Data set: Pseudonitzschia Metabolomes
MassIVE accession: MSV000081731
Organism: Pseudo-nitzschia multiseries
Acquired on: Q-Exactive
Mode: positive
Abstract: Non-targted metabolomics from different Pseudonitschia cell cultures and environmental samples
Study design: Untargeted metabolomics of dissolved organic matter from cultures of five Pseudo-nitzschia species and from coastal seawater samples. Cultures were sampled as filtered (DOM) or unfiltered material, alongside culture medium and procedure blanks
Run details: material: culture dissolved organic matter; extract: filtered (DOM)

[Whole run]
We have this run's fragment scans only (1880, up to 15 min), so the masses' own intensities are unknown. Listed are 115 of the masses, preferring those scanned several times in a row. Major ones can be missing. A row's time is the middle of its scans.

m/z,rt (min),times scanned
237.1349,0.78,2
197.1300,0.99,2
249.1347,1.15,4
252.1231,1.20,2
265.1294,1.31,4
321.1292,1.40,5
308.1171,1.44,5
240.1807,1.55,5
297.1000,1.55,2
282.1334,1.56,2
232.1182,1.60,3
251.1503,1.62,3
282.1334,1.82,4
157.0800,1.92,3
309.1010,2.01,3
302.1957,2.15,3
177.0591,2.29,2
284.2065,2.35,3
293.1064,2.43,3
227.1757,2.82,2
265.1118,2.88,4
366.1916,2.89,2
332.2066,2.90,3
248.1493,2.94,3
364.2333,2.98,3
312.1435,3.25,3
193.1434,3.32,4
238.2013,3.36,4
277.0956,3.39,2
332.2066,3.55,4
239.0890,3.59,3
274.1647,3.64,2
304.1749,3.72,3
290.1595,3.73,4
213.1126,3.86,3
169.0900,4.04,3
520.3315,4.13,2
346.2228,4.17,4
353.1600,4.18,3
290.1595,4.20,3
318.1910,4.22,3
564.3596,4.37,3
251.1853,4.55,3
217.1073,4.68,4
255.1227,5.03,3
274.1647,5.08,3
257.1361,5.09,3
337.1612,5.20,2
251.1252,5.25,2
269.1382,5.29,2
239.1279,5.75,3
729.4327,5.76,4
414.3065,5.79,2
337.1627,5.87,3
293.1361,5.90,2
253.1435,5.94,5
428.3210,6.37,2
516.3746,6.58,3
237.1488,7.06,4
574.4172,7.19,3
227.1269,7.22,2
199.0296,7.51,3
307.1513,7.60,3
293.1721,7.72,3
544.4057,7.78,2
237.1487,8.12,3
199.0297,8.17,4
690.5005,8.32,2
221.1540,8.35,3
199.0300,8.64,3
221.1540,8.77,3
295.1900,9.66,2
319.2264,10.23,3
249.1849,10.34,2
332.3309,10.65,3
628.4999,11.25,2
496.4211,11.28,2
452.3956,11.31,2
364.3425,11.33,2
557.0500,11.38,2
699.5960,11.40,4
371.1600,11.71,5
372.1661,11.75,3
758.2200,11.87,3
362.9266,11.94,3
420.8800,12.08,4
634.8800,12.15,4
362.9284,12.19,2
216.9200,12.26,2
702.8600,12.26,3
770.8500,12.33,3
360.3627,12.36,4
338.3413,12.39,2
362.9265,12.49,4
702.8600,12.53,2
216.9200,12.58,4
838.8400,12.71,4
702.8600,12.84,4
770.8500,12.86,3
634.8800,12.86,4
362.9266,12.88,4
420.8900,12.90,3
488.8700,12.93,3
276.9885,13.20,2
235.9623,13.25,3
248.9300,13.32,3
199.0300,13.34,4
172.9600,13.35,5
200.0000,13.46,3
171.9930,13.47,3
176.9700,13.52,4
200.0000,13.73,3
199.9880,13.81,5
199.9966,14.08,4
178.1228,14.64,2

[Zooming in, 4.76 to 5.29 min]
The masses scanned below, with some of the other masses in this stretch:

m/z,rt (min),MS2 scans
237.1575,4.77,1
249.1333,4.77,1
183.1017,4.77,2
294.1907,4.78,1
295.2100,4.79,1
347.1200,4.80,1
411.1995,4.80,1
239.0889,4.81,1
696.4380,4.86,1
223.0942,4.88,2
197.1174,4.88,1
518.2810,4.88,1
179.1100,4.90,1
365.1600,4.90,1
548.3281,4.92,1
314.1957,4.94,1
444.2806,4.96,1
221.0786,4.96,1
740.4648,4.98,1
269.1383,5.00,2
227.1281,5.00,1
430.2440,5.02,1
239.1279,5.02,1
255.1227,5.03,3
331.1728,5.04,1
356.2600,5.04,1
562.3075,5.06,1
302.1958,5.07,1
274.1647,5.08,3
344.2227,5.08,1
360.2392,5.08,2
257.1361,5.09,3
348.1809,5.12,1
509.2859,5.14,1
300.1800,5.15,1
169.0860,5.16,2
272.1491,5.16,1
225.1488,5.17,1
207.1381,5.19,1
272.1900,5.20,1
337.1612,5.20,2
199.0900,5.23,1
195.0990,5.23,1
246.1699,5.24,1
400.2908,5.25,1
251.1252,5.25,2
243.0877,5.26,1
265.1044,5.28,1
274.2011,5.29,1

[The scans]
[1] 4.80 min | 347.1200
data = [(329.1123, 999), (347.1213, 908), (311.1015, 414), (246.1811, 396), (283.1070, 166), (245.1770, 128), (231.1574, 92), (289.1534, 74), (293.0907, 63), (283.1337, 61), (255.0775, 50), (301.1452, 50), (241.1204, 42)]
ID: Ion formula probably C22H20O2P+.

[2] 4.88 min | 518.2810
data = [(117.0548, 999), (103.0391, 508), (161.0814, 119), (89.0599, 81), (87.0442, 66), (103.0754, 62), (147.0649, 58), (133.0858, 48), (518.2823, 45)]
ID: Tentatively COC(=O)COCCOCCOCCOCCOCCOCCOCCOCCOCC(=O)O (C21H40O13, [M+NH4]+). Estimated probability 0.67. Class: Carboxylic acids and derivatives.
Possible structures for C21H40O13 [M+NH4]+ (probability): 0.67 COC(=O)COCCOCCOCCOCCOCCOCCOCCOCCOCC(=O)O | 0.33 not listed
Assigned peaks: 87.0442: C4H7O2+ | 89.0599: C4H9O2+ | 103.0391: C4H7O3+ | 103.0754: C5H11O2+ | 117.0548: C5H9O3+ | 133.0858: C6H13O3+ | 147.0649: C6H11O4+ | 161.0814: C7H13O4+ | 518.2823: precursor

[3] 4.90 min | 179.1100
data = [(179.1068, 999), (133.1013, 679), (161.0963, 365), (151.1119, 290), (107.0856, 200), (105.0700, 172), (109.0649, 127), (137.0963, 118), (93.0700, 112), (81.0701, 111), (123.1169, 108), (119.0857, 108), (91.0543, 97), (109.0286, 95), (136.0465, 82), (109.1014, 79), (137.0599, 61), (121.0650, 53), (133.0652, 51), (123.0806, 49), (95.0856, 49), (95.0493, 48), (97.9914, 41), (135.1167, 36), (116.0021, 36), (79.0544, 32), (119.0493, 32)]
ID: Unassigned.

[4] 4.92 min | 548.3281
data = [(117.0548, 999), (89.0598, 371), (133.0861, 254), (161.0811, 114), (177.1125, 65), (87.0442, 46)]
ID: Likely COC(=O)COCCOCCOCCOCCOCCOCCOCCOCCOCCOCCO (C23H46O13, [M+NH4]+). Estimated probability 0.73. Class: Carboxylic acids and derivatives.
Possible structures for C23H46O13 [M+NH4]+ (probability): 0.73 COC(=O)COCCOCCOCCOCCOCCOCCOCCOCCOCCOCCO | 0.04 O=C(O)CCOCCOCCOCCOCCOCCOCCOCCOCCOCCOCCO | 0.23 not listed
Assigned peaks: 87.0442: C4H7O2+ | 89.0598: C4H9O2+ from *CCOCCO | 117.0548: C5H9O3+ | 133.0861: C6H13O3+ from *CCOCCOCCO | 161.0811: C7H13O4+ | 177.1125: C8H17O4+ from *CCOCCOCCOCCO

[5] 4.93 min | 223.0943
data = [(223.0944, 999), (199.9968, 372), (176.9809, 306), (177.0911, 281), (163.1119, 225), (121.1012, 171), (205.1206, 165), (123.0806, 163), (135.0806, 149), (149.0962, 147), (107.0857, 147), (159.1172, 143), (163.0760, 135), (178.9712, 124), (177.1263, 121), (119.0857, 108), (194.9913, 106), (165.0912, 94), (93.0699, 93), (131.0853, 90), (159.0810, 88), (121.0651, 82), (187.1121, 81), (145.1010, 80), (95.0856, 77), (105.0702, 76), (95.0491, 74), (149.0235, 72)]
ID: Ion formula probably C10H16NaO4+. Estimated probability 0.68.
Assigned peaks: 93.0699: C7H9+ loss of C3H7NaO4 | 95.0491: C6H7O+ loss of C4H9NaO3 | 95.0856: C7H11+ loss of C3H5NaO4 | 105.0702: C8H9+ | 107.0857: C8H11+ loss of C2H5NaO4 | 119.0857: C9H11+ | 121.0651: C8H9O+ | 121.1012: C9H13+ loss of CH3NaO4 | 123.0806: C8H11O+ loss of C2H5NaO3 | 131.0853: C10H11+ | 135.0806: C9H11O+ | 149.0962: C10H13O+ | 163.0760: C10H11O2+ | 165.0912: C10H13O2+ | 223.0944: precursor

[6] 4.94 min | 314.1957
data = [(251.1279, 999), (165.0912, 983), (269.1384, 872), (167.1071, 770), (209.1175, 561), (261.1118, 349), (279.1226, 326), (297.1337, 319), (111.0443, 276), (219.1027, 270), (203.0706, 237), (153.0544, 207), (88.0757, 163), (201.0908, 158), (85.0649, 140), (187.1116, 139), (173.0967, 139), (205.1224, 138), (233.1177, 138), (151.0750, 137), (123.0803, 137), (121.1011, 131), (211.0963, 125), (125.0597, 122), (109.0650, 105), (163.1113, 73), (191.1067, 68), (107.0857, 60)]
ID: C16H28NO5+; most likely C16H24O5 as [M+NH4]+. No structure assigned. Estimated probability 0.85.
Assigned peaks: 85.0649: C5H9O+ | 107.0857: C8H11+ | 109.0650: C7H9O+ | 111.0443: C6H7O2+ | 121.1011: C9H13+ loss of C7H15NO5 | 123.0803: C8H11O+ loss of C8H17NO4 | 125.0597: C7H9O2+ loss of C9H19NO3 | 151.0750: C9H11O2+ loss of C7H17NO3 | 153.0544: C8H9O3+ loss of C8H19NO2 | 163.1113: C11H15O+ loss of C5H13NO4 | 165.0912: C10H13O2+ loss of C6H15NO3 | 167.1071: C10H15O2+ loss of C6H13NO3 | 187.1116: C13H15O+ | 201.0908: C13H13O2+ | 205.1224: C13H17O2+ | 209.1175: C12H17O3+ loss of C4H11NO2 | 211.0963: C11H15O4+ loss of C5H13NO | 219.1027: C13H15O3+ | 233.1177: C14H17O3+ | 251.1279: C14H19O4+ | 269.1384: C14H21O5+ loss of C2H7N

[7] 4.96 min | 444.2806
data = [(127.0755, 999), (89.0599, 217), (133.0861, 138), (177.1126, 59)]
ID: C19H42NO10+; most likely C19H38O10 as [M+NH4]+. No structure assigned. Estimated probability 0.86.
Assigned peaks: 89.0599: C4H9O2+ | 127.0755: C7H11O2+ | 133.0861: C6H13O3+ | 177.1126: C8H17O4+

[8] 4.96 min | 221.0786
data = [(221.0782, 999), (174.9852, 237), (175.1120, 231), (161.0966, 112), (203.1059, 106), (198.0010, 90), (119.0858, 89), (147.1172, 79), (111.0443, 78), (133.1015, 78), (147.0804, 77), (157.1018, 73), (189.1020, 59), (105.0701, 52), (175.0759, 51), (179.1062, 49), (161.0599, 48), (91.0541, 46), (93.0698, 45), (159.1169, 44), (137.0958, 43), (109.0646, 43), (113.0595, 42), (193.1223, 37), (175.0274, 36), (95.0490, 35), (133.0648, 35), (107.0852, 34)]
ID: Ion formula probably C10H14NaO4+. This scan alone may not settle the call.

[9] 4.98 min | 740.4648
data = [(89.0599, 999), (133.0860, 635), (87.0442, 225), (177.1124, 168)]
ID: Likely HO-PEG16-OH, OCCOCCOCCOCCOCCOCCOCCOCCOCCOCCOCCOCCOCCOCCOCCOCCO (C32H66O17, [M+NH4]+). Estimated probability 0.84. Class: Organooxygen compounds.
Possible structures for C32H66O17 [M+NH4]+ (probability): 0.84 HO-PEG16-OH, OCCOCCOCCOCCOCCOCCOCCOCCOCCOCCOCCOCCOCCOCCOCCOCCO | 0.16 not listed
Assigned peaks: 87.0442: C4H7O2+ | 89.0599: C4H9O2+ from *CCOCCO | 133.0860: C6H13O3+ from *CCOCCOCCO | 177.1124: C8H17O4+ from *CCOCCOCCOCCO

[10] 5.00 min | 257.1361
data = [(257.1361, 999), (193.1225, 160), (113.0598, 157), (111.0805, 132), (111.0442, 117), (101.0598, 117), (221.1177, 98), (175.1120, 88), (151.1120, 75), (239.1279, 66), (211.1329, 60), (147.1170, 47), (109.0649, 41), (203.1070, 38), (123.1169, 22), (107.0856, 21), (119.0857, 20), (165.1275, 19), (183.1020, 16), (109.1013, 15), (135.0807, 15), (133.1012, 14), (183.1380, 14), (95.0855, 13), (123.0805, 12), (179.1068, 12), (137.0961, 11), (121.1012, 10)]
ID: Small ions: 147.1170 C11H15+, 133.1012 C10H13+, 121.1012 C9H13+, 119.0857 C9H11+, 107.0856 C8H11+, 101.0598 C5H9O2+, 95.0855 C7H11+.

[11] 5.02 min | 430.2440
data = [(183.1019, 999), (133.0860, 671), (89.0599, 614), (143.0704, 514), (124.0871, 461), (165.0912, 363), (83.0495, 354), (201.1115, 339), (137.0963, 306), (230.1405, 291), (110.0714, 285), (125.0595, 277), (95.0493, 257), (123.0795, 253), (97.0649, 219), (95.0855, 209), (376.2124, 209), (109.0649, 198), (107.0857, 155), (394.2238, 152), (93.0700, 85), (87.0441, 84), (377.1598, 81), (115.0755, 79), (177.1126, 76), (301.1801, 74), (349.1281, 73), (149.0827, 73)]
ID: Ion formula probably C21H36NO8+. This spectrum alone may not be enough to confirm it. Estimated probability 0.56.
Possible structures for C21H35NO8 [M+H]+ (probability): 0.41 COC(=O)CCC(=O)OCCN1C(C)(C)CC(OC(=O)CCC(=O)OC)CC1(C)C | 0.59 not listed
Assigned peaks: 83.0495: C5H7O+ | 87.0441: C4H7O2+ | 89.0599: C4H9O2+ | 93.0700: C7H9+ | 95.0493: C6H7O+ | 95.0855: C7H11+ | 97.0649: C6H9O+ | 107.0857: C8H11+ | 109.0649: C7H9O+ | 115.0755: C6H11O2+ | 125.0595: C7H9O2+ | 133.0860: C6H13O3+ | 137.0963: C9H13O+ | 143.0704: C7H11O3+ | 165.0912: C10H13O2+ | 177.1126: C8H17O4+ | 183.1019: C10H15O3+ | 201.1115: C10H17O4+ | 301.1801: C19H25O3+ | 376.2124: C21H30NO5+ loss of 3 H2O | 394.2238: C21H32NO6+ loss of 2 H2O

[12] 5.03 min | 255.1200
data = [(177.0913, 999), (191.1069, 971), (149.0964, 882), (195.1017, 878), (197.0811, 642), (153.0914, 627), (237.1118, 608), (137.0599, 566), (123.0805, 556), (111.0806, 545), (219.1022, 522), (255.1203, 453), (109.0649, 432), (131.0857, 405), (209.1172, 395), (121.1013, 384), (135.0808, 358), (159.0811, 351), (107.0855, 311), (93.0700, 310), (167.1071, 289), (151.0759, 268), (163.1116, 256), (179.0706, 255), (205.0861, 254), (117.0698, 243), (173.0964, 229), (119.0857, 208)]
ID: Ion formula probably C11H20NaO5+. This spectrum alone may not be enough to confirm it. Estimated probability 0.56.
Assigned peaks: 93.0700: C7H9+ | 107.0855: C8H11+ | 109.0649: C7H9O+ | 111.0806: C7H11O+ loss of C4H9NaO4 | 117.0698: C9H9+ | 119.0857: C9H11+ | 121.1013: C9H13+ | 123.0805: C8H11O+ | 131.0857: C10H11+ | 135.0808: C9H11O+ | 137.0599: C8H9O2+ | 149.0964: C10H13O+ | 151.0759: C9H11O2+ | 153.0914: C9H13O2+ | 159.0811: C11H11O+ | 163.1116: C11H15O+ | 167.1071: C10H15O2+ | 177.0913: C11H13O2+ | 195.1017: C11H15O3+ | 255.1203: precursor

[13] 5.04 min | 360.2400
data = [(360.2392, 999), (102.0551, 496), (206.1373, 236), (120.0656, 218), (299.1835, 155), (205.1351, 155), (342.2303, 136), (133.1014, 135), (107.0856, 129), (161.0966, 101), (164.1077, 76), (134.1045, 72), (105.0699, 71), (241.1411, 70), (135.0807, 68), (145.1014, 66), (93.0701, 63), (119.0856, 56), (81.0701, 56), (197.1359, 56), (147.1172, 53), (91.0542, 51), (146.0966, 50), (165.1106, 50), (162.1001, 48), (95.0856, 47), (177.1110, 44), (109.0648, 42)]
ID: C18H34NO6+; most likely C18H33NO6 as [M+H]+. No structure assigned. This scan alone may not settle the call. Estimated probability 0.73.
Assigned peaks: 81.0701: C6H9+ | 91.0542: C7H7+ | 93.0701: C7H9+ | 95.0856: C7H11+ | 102.0551: C4H8NO2+ | 105.0699: C8H9+ | 107.0856: C8H11+ | 109.0648: C7H9O+ | 119.0856: C9H11+ | 120.0656: C4H10NO3+ | 133.1014: C10H13+ | 135.0807: C9H11O+ | 145.1014: C11H13+ | 146.0966: C10H12N+ | 147.1172: C11H15+ | 161.0966: C11H13O+ | 164.1077: C10H14NO+ | 360.2392: precursor

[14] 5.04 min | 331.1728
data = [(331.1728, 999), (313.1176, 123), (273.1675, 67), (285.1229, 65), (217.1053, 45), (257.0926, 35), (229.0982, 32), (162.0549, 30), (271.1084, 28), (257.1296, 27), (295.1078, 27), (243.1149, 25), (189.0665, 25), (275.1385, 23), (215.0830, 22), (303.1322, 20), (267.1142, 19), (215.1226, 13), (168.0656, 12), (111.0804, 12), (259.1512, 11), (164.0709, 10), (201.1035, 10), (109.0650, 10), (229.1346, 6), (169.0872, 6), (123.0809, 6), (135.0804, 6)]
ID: Small ions: 168.0656 C8H10NO3+, 111.0804 C7H11O+, 109.0650 C7H9O+.

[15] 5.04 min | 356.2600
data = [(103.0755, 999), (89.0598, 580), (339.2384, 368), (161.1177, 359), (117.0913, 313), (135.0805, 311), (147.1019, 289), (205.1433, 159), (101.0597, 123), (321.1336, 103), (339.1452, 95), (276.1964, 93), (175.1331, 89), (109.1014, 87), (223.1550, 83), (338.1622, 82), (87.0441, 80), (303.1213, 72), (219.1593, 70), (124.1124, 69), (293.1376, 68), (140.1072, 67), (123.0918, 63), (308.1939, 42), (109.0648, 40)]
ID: Small ions: 147.1019 C7H15O3+, 140.1072 C8H14NO+, 135.0805 C9H11O+, 124.1124 C8H14N+, 123.0918 C7H11N2+, 117.0913 C6H13O2+, 109.1014 C8H13+, 103.0755 C5H11O2+, 101.0597 C5H9O2+, 89.0598 C4H9O2+, 87.0441 C4H7O2+. Possible markers: 89.0598 (polyethylene glycol unit).

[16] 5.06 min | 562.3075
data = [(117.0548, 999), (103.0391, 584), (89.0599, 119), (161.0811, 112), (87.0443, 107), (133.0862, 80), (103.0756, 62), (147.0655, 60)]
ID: Tentatively COC(=O)COCCOCCOCCOCCOCCOCCOCCOCCOCCOCC(=O)O (C23H44O14, [M+NH4]+). Estimated probability 0.63. Class: Carboxylic acids and derivatives.
Possible structures for C23H44O14 [M+NH4]+ (probability): 0.63 COC(=O)COCCOCCOCCOCCOCCOCCOCCOCCOCCOCC(=O)O | 0.37 not listed
Assigned peaks: 87.0443: C4H7O2+ | 89.0599: C4H9O2+ | 103.0391: C4H7O3+ | 103.0756: C5H11O2+ | 117.0548: C5H9O3+ | 133.0862: C6H13O3+ | 147.0655: C6H11O4+ | 161.0811: C7H13O4+

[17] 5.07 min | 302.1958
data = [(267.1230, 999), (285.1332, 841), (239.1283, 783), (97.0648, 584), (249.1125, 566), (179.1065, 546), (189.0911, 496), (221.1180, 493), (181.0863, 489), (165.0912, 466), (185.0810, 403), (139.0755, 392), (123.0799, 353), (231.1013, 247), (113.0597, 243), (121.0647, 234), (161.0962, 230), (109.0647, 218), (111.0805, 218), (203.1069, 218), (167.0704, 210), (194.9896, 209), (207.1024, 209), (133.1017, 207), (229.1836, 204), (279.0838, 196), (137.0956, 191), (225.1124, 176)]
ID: C15H28NO5+; most likely C15H24O5 as [M+NH4]+. No structure assigned. Estimated probability 0.76.
Assigned peaks: 97.0648: C6H9O+ | 109.0647: C7H9O+ loss of C8H19NO4 | 111.0805: C7H11O+ loss of C8H17NO4 | 113.0597: C6H9O2+ loss of C9H19NO3 | 121.0647: C8H9O+ | 123.0799: C8H11O+ loss of C7H17NO4 | 133.1017: C10H13+ | 137.0956: C9H13O+ loss of C6H15NO4 | 139.0755: C8H11O2+ loss of C7H17NO3 | 161.0962: C11H13O+ | 165.0912: C10H13O2+ | 185.0810: C9H13O4+ loss of C6H15NO | 189.0911: C12H13O2+ | 203.1069: C13H15O2+ | 207.1024: C12H15O3+ | 221.1180: C13H17O3+ | 225.1124: C12H17O4+ | 239.1283: C13H19O4+

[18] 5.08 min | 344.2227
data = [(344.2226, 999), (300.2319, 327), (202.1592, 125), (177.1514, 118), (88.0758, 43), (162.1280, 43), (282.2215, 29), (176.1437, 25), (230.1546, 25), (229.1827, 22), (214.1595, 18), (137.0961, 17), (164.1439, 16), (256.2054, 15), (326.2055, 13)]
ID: C21H30NO3+; most likely C21H29NO3 as [M+H]+. No structure assigned. Estimated probability 0.71. Class: Pyridines and derivatives.
Assigned peaks: 88.0758: C4H10NO+ | 137.0961: C9H13O+ | 162.1280: C11H16N+ loss of C10H14O3 | 164.1439: C11H18N+ loss of C10H12O3 | 176.1437: C12H18N+ loss of C9H12O3 | 177.1514: C12H19N+• | 202.1592: C14H20N+ loss of C7H10O3 | 214.1595: C15H20N+ loss of C6H10O3 | 230.1546: C15H20NO+ loss of C6H10O2 | 256.2054: C18H26N+ loss of C3H4O3 | 282.2215: C20H28N+ loss of CH2O3 | 300.2319: C20H30NO+ loss of CO2 | 344.2226: precursor

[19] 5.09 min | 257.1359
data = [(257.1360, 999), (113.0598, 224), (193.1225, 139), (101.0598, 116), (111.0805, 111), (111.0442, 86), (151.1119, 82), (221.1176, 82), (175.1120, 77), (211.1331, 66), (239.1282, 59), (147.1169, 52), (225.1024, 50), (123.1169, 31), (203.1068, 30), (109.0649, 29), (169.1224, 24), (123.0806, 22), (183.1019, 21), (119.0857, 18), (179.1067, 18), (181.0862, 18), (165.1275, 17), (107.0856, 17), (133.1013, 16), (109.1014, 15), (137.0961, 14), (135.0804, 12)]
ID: Small ions: 147.1169 C11H15+, 133.1013 C10H13+, 119.0857 C9H11+, 107.0856 C8H11+, 101.0598 C5H9O2+.

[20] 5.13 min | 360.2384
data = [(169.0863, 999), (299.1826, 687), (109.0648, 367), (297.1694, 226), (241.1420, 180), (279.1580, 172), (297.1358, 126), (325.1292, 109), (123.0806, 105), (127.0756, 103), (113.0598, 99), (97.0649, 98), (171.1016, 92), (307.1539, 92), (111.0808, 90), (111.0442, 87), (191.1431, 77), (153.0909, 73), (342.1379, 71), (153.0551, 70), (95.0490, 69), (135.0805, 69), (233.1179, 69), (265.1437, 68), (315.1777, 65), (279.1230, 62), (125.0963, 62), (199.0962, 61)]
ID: Ion formula probably C18H34NO6+. This scan alone may not settle the call. Estimated probability 0.86.
Assigned peaks: 95.0490: C6H7O+ | 97.0649: C6H9O+ | 109.0648: C7H9O+ | 111.0442: C6H7O2+ | 111.0808: C7H11O+ | 113.0598: C6H9O2+ | 123.0806: C8H11O+ | 125.0963: C8H13O+ | 127.0756: C7H11O2+ | 135.0805: C9H11O+ | 153.0551: C8H9O3+ | 153.0909: C9H13O2+ | 169.0863: C9H13O3+ loss of C9H21NO3 | 171.1016: C9H15O3+ loss of C9H19NO3 | 191.1431: C13H19O+ | 199.0962: C10H15O4+ loss of C8H19NO2 | 265.1437: C15H21O4+ | 297.1694: C16H25O5+

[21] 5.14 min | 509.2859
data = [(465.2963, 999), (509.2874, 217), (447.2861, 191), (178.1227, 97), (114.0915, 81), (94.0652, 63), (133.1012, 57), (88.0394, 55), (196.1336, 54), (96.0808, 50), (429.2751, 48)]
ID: Ion formula probably C26H41N2O8+. Estimated probability 0.65.
Assigned peaks: 88.0394: C3H6NO2+ | 94.0652: C6H8N+ | 96.0808: C6H10N+ | 114.0915: C6H12NO+ | 133.1012: C10H13+ | 178.1227: C11H16NO+ | 196.1336: C11H18NO2+ | 429.2751: C25H37N2O4+ loss of CH4O4 | 447.2861: C25H39N2O5+ loss of CH2O3 | 465.2963: C25H41N2O6+ loss of CO2 | 509.2874: precursor

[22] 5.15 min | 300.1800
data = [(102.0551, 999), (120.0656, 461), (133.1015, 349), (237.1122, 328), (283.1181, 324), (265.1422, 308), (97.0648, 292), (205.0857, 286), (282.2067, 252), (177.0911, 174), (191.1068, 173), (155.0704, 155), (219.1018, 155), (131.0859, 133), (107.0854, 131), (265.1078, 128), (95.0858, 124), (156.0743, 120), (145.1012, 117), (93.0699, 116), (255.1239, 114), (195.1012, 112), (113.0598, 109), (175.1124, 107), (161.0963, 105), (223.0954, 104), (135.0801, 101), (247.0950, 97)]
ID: Ion formula probably C15H26NO5+. This scan alone may not settle the call. Estimated probability 0.67.
Assigned peaks: 93.0699: C7H9+ | 95.0858: C7H11+ | 97.0648: C6H9O+ | 102.0551: C4H8NO2+ loss of C11H18O3 | 107.0854: C8H11+ loss of C7H15NO5 | 113.0598: C6H9O2+ loss of C9H17NO3 | 120.0656: C4H10NO3+ loss of C11H16O2 | 131.0859: C10H11+ | 133.1015: C10H13+ loss of C5H13NO5 | 135.0801: C9H11O+ loss of C6H15NO4 | 145.1012: C11H13+ | 155.0704: C8H11O3+ loss of C7H15NO2 | 161.0963: C11H13O+ | 175.1124: C12H15O+ | 191.1068: C12H15O2+ | 195.1012: C11H15O3+ loss of C4H11NO2 | 205.0857: C12H13O3+ | 219.1018: C13H15O3+ | 237.1122: C13H17O4+ | 255.1239: C13H19O5+ loss of C2H7N

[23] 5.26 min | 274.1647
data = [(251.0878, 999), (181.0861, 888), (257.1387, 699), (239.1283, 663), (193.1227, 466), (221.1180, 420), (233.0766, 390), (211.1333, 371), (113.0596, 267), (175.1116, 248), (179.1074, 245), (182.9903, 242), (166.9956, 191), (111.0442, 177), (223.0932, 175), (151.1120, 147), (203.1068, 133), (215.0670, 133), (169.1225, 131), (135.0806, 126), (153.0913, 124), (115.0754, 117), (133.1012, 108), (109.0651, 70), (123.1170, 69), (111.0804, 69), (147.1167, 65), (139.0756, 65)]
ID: C13H24NO5+; most likely C13H20O5 as [M+NH4]+. No structure assigned. Estimated probability 0.99.
Assigned peaks: 109.0651: C7H9O+ loss of C6H15NO4 | 111.0442: C6H7O2+ loss of C7H17NO3 | 111.0804: C7H11O+ loss of C6H13NO4 | 113.0596: C6H9O2+ loss of C7H15NO3 | 115.0754: C6H11O2+ loss of C7H13NO3 | 123.1170: C9H15+ loss of C4H9NO5 | 133.1012: C10H13+ | 135.0806: C9H11O+ | 139.0756: C8H11O2+ loss of C5H13NO3 | 147.1167: C11H15+ | 151.1120: C10H15O+ loss of C3H9NO4 | 153.0913: C9H13O2+ loss of C4H11NO3 | 169.1225: C10H17O2+ loss of C3H7NO3 | 175.1116: C12H15O+ | 179.1074: C11H15O2+ | 181.0861: C10H13O3+ | 193.1227: C12H17O2+ | 203.1068: C13H15O2+ | 211.1333: C12H19O3+ loss of CH5NO2 | 221.1180: C13H17O3+ loss of 2 H2O + NH3 | 239.1283: C13H19O4+ loss of H2O + NH3 | 257.1387: C13H21O5+ loss of NH3

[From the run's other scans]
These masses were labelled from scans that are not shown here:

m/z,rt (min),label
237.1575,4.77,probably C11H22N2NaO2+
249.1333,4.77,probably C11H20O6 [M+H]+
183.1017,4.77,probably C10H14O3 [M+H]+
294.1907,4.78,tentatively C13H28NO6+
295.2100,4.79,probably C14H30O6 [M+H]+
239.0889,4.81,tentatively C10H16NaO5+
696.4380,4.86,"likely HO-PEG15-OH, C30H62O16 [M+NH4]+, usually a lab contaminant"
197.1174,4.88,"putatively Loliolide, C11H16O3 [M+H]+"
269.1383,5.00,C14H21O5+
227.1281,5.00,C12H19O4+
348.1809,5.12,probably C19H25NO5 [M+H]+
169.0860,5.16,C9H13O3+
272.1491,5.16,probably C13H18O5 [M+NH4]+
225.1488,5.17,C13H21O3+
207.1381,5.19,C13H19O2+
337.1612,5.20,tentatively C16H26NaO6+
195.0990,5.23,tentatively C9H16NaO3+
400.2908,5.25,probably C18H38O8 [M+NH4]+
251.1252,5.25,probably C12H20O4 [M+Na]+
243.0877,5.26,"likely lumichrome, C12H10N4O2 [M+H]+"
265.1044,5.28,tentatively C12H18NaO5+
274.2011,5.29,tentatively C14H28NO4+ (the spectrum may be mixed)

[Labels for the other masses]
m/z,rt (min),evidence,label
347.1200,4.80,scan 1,tentatively C22H20O2P+
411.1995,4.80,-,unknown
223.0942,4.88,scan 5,tentatively C10H16NaO4+
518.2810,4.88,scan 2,"tentatively COC(=O)COCCOCCOCCOCCOCCOCCOCCOCCOCC(=O)O, C21H40O13 [M+NH4]+, usually a lab contaminant"
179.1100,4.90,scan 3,unknown
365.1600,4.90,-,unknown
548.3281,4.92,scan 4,"likely COC(=O)COCCOCCOCCOCCOCCOCCOCCOCCOCCOCCO, C23H46O13 [M+NH4]+, usually a lab contaminant"
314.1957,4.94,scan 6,probably C16H24O5 [M+NH4]+
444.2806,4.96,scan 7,probably C19H38O10 [M+NH4]+
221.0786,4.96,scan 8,tentatively C10H14NaO4+
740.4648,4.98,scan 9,"likely HO-PEG16-OH, C32H66O17 [M+NH4]+, usually a lab contaminant"
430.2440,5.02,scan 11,tentatively C21H36NO8+
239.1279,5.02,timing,probably [M+H-H2O]+ of the molecule that gives 274.1647 (C13H20O5)
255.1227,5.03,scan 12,tentatively C11H20NaO5+
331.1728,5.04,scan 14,unknown
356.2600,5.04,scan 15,unknown
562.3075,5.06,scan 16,"tentatively COC(=O)COCCOCCOCCOCCOCCOCCOCCOCCOCCOCC(=O)O, C23H44O14 [M+NH4]+, usually a lab contaminant"
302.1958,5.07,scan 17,probably C15H24O5 [M+NH4]+
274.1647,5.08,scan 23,probably C13H20O5 [M+NH4]+
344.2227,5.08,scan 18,probably C21H29NO3 [M+H]+
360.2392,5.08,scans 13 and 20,probably C18H33NO6 [M+H]+
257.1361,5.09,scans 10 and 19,unknown
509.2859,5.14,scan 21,tentatively C26H41N2O8+
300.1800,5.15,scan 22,tentatively C15H26NO5+
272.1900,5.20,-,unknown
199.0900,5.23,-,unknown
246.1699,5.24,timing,probably [M+NH4]+ of the molecule that gives 251.1252 (C12H20O4)

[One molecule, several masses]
- At 5.08 min, 2 masses probably come from one molecule, C13H20O5: 274.1647 [M+NH4]+ and 239.1279 [M+H-H2O]+.
- At 5.25 min, 2 masses probably come from one molecule, C12H20O4: 251.1252 [M+Na]+ and 246.1699 [M+NH4]+.